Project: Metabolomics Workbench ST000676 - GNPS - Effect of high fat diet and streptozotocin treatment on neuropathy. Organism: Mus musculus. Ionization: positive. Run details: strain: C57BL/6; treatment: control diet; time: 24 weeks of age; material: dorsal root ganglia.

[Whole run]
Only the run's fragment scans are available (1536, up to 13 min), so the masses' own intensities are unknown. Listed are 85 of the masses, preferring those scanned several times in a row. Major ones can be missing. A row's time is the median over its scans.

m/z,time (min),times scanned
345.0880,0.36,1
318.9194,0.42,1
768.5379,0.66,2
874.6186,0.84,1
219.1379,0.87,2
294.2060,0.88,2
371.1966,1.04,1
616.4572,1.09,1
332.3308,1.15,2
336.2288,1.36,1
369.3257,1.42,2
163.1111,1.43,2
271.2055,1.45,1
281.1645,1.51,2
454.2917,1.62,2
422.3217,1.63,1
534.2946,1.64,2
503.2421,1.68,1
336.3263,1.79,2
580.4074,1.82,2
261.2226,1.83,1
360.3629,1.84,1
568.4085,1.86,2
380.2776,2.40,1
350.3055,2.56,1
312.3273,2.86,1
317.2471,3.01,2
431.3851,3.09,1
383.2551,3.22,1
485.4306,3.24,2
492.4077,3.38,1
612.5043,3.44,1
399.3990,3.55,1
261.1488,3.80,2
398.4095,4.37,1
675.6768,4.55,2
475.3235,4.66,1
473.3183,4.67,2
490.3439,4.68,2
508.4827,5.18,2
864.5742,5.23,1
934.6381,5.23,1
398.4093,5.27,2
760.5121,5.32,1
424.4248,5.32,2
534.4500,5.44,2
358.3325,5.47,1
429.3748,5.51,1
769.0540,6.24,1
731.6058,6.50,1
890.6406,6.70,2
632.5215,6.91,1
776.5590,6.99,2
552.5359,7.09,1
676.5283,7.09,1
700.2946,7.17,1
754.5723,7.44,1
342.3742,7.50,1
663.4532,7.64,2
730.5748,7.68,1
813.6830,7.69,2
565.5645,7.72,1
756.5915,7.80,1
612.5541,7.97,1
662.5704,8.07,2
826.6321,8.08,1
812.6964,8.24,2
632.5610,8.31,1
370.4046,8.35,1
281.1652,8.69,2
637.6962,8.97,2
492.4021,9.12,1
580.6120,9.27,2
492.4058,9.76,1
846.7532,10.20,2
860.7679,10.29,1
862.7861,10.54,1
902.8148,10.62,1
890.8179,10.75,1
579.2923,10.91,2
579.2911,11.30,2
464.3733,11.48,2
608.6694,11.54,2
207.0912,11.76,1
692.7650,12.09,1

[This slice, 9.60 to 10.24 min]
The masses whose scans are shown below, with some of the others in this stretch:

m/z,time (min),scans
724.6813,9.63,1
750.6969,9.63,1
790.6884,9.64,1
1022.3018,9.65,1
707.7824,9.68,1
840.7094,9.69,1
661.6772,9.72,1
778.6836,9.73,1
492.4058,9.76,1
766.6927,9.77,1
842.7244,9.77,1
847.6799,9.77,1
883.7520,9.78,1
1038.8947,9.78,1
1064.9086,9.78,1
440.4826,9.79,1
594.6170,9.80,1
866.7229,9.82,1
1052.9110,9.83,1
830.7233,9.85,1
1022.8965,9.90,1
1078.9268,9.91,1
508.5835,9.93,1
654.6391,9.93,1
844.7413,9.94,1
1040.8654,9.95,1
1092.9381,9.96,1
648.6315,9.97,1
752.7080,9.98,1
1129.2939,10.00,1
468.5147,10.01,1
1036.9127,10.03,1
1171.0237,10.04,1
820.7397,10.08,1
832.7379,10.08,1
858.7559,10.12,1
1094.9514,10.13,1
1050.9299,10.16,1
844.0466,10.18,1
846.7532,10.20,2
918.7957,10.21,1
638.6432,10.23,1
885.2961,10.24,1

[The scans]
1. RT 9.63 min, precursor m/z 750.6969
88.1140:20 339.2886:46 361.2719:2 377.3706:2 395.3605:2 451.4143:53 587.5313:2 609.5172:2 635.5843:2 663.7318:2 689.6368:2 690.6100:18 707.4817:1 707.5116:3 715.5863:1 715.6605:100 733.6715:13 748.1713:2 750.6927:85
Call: Composition C47H92NO5+; not identified further. (p = 1.00)

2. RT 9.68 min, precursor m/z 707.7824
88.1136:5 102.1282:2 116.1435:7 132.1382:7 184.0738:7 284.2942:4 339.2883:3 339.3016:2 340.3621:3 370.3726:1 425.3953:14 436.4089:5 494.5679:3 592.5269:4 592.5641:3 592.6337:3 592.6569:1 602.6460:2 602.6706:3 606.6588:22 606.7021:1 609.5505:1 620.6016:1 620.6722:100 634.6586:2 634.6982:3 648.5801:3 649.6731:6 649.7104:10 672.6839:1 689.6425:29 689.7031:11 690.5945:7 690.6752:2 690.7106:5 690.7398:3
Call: Fragments with one fitting formula: 132.1382 C7H18NO+, 116.1435 C7H18N+.

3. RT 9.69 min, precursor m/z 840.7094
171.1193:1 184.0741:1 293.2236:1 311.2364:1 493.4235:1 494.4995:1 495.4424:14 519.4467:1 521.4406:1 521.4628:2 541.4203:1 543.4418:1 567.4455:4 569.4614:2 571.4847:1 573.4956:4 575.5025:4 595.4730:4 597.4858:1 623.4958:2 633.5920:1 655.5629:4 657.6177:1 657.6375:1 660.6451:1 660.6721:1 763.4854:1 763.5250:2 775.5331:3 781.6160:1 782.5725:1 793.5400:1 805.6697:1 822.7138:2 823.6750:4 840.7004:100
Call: Composition C53H94NO6+; not identified further. (p = 0.98)

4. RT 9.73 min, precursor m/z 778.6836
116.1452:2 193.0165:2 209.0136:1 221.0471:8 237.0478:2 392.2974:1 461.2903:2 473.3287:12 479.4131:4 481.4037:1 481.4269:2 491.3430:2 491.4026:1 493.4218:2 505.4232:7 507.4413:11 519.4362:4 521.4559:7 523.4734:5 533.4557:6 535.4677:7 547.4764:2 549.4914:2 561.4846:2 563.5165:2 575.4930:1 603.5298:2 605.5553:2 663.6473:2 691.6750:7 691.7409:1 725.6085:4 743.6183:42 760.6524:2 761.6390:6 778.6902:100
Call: Composition C48H92NO6+; not identified further.

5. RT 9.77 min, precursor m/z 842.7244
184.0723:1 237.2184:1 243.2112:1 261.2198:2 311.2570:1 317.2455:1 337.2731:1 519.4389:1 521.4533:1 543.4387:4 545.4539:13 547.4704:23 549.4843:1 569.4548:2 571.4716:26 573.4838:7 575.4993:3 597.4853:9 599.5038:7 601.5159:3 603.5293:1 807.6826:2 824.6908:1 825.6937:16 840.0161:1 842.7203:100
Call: [M+NH4]+ of TG 50:5, C53H92O6 (rule-based lipid annotation).

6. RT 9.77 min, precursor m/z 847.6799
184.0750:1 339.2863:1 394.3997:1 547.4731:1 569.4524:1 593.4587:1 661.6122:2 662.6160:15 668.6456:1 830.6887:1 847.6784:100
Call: Comes out with scan 5, and the two masses fit one molecule, C53H92O6, as [M+NH4]+ there and [M+Na]+ here. So this ion is probably C53H92NaO6+.

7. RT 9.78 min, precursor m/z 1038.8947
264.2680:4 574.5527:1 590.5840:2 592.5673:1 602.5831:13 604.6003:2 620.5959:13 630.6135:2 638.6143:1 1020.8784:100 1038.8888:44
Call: C62H120NO10+; most likely C62H119NO10 as [M+H]+. No structure assigned. (p = 0.98)

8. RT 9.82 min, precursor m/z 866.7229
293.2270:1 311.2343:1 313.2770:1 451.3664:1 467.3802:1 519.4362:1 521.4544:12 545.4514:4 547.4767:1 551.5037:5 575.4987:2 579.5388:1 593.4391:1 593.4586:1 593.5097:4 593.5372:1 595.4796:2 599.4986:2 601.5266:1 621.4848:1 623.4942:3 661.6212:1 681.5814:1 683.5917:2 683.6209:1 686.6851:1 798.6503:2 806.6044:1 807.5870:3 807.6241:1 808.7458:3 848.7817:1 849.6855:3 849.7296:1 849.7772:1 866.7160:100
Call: Composition C55H96NO6+; not identified further. (p = 0.97)

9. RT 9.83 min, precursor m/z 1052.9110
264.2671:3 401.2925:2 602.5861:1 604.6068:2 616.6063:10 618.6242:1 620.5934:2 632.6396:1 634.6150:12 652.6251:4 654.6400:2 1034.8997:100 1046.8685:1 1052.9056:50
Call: C63H122NO10+; most likely C63H121NO10 as [M+H]+. No structure assigned. (p = 0.97).
Ranked candidates for C63H121NO10 [M+H]+:
  CCCCCCCCCCCCC=CC(O)C(COC1OC(CO)C(O)C(O)C1OC(=O)CCCCCCCCCCCCCCC)NC(=O)C(O)CCCCCCCCCCCCCCCCCCCCCC 0.18
  CCCCCCCCCCCCCC=CC(O)C(COC1OC(CO)C(O)C(O)C1OC(=O)CCCCCCCCCCCCCCC)NC(=O)C(O)CCCCCCCCCCCCCCCCCCCCC (in silico) 0.08
  other 0.74

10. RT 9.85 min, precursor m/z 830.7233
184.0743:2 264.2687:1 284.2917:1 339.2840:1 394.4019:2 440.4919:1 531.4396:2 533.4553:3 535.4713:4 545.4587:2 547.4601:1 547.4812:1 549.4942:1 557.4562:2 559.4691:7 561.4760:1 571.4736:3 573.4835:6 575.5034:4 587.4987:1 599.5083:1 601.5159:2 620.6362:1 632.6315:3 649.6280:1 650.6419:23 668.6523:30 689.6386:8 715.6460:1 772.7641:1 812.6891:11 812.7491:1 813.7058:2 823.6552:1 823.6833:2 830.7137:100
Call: Formula only (level 4): ion C52H96NO6+; adduct uncertain.

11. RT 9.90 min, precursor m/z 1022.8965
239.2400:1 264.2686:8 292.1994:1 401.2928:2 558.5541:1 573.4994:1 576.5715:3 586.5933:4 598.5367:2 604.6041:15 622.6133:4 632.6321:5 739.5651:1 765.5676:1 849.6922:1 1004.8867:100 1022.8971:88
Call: C62H120NO9+; most likely C62H119NO9 as [M+H]+. No structure assigned. (p = 0.96). Likely class: Sphingolipids.
Ranked candidates for C62H119NO9 [M+H]+:
  CCCCCCCCCCCCCC=CC(O)C(COC1OC(CO)C(O)C(O)C1OC(=O)CCCCCCCCCCCCCCC)NC(=O)CCCCCCCCCCCCCCCCCCCCC (in silico) 0.20
  CCCCCCCCCCCCCC=CC(O)C(COC1OC(COC(=O)CCCCCCCCCCCCCCC)C(O)C(O)C1O)NC(=O)CCCCCCCCCCCCCCCCCCCCC (in silico) 0.04
  other 0.76

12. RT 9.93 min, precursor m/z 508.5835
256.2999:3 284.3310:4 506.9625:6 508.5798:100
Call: Best ion formula, uncertain: C35H74N+. (p = 0.72).
Ranked candidates for C35H73N [M+H]+:
  N-hexadecyl-N-methyloctadecan-1-amine, CCCCCCCCCCCCCCCCCCN(C)CCCCCCCCCCCCCCCC 0.33
  other 0.67

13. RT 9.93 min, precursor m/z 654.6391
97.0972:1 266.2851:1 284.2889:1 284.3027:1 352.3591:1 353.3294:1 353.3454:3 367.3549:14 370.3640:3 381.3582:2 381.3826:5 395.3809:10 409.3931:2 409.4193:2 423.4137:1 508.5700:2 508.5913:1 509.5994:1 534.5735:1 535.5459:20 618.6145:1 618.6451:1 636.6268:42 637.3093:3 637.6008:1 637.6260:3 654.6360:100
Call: Peaks explained: 636.6268 C41H82NO3+, 535.5459 C36H71O2+, 367.3549 C24H47O2+. Probably Cer 41:0;O3, C41H83NO4, as [M+H]+. (p = 0.76)

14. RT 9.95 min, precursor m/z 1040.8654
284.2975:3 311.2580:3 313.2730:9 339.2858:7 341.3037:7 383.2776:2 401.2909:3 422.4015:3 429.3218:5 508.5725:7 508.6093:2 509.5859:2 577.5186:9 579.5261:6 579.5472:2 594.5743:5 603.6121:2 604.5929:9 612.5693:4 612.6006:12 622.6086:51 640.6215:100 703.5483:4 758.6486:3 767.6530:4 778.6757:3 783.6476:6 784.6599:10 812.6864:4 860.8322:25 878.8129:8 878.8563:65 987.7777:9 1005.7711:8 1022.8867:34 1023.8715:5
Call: Assigned product ions: 784.6599 C53H86NO3+, 640.6215 C40H82NO4+, 622.6086 C40H80NO3+, 577.5186 C37H69O4+, 341.3037 C21H41O3+, 313.2730 C19H37O3+. Best ion formula, uncertain: C68H114NO6+. (p = 0.54)

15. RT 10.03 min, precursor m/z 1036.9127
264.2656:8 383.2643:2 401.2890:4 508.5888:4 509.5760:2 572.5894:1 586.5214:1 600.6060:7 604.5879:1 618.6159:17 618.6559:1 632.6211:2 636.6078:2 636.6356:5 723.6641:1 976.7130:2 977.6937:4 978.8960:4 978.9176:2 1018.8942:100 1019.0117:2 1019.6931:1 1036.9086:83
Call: Probably HexCer 57:2;O3, C63H121NO9, as [M+H]+. (p = 0.77)

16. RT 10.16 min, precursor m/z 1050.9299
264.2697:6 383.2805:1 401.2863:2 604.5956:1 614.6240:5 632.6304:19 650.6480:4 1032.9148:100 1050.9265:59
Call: Assigned product ions: 1032.9148 C64H122NO8+, 632.6304 C42H82NO2+, 614.6240 C42H80NO+, 264.2697 C18H34N+. C64H124NO9+; most likely C64H123NO9 as [M+H]+. No structure assigned. (p = 0.94).
Ranked candidates for C64H123NO9 [M+H]+:
  CCCCCCCCCCCCCC=CC(O)C(COC1OC(CO)C(O)C(O)C1OC(=O)CCCCCCCCCCCCCCC)NC(=O)CCCCCCCCCCCCCCCCCCCCCCC (in silico) 0.17
  CCCCCCCCCCCCCC=CC(O)C(COC1OC(COC(=O)CCCCCCCCCCCCCCC)C(O)C(O)C1O)NC(=O)CCCCCCCCCCCCCCCCCCCCCCC (in silico) 0.07
  other 0.76

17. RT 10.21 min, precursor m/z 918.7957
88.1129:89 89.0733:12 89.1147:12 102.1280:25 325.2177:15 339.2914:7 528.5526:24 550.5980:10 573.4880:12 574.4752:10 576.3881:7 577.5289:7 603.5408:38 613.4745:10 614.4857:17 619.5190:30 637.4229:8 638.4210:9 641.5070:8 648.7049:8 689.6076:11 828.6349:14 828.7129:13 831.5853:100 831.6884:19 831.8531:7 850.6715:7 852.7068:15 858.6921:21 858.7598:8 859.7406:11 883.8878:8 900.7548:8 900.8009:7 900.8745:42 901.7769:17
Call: Fragments with one fitting formula: 102.1280 C6H16N+, 88.1129 C5H14N+.

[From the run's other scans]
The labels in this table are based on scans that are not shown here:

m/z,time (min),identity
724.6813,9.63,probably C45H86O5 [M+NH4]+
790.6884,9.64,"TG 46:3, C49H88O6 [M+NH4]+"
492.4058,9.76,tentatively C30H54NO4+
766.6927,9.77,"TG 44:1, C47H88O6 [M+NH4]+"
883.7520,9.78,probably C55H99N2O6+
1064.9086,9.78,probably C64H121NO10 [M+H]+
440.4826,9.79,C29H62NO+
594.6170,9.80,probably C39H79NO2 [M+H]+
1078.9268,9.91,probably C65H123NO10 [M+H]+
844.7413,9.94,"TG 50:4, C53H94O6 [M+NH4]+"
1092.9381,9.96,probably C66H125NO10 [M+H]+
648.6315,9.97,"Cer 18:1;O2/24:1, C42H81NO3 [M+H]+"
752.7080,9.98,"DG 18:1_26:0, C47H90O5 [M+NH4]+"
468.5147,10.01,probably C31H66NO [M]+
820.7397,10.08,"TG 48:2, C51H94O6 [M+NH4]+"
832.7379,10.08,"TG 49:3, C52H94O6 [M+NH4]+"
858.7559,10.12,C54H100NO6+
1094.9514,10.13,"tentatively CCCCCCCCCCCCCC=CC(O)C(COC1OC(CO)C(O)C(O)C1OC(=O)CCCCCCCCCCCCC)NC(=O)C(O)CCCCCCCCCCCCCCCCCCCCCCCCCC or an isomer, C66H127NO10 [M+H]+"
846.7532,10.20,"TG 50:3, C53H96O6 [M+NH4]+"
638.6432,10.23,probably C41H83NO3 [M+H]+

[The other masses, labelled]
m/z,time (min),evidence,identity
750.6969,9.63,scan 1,C47H92NO5+
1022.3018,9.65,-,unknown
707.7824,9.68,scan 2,unknown
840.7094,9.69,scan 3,C53H94NO6+
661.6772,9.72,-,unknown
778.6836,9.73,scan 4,probably C48H92NO6+
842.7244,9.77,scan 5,"TG 50:5, C53H92O6 [M+NH4]+"
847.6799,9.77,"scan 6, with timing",probably [M+Na]+ of the molecule that gives 842.7244 (TG 50:5)
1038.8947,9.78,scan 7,probably C62H119NO10 [M+H]+
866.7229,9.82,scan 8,C55H96NO6+
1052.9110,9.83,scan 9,probably C63H121NO10 [M+H]+
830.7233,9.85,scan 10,C52H96NO6+
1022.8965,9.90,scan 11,probably C62H119NO9 [M+H]+
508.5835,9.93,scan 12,tentatively C35H74N+
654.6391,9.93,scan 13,"likely Cer 41:0;O3, C41H83NO4 [M+H]+"
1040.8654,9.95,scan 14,tentatively C68H114NO6+
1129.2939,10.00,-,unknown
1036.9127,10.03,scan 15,"likely HexCer 57:2;O3, C63H121NO9 [M+H]+"
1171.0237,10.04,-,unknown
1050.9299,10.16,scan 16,probably C64H123NO9 [M+H]+
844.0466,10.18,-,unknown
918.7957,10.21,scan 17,unknown
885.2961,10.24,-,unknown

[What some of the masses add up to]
- At 9.77 min, 2 masses probably come from one molecule, TG 50:5 (C53H92O6): 842.7244 [M+NH4]+ and 847.6799 [M+Na]+.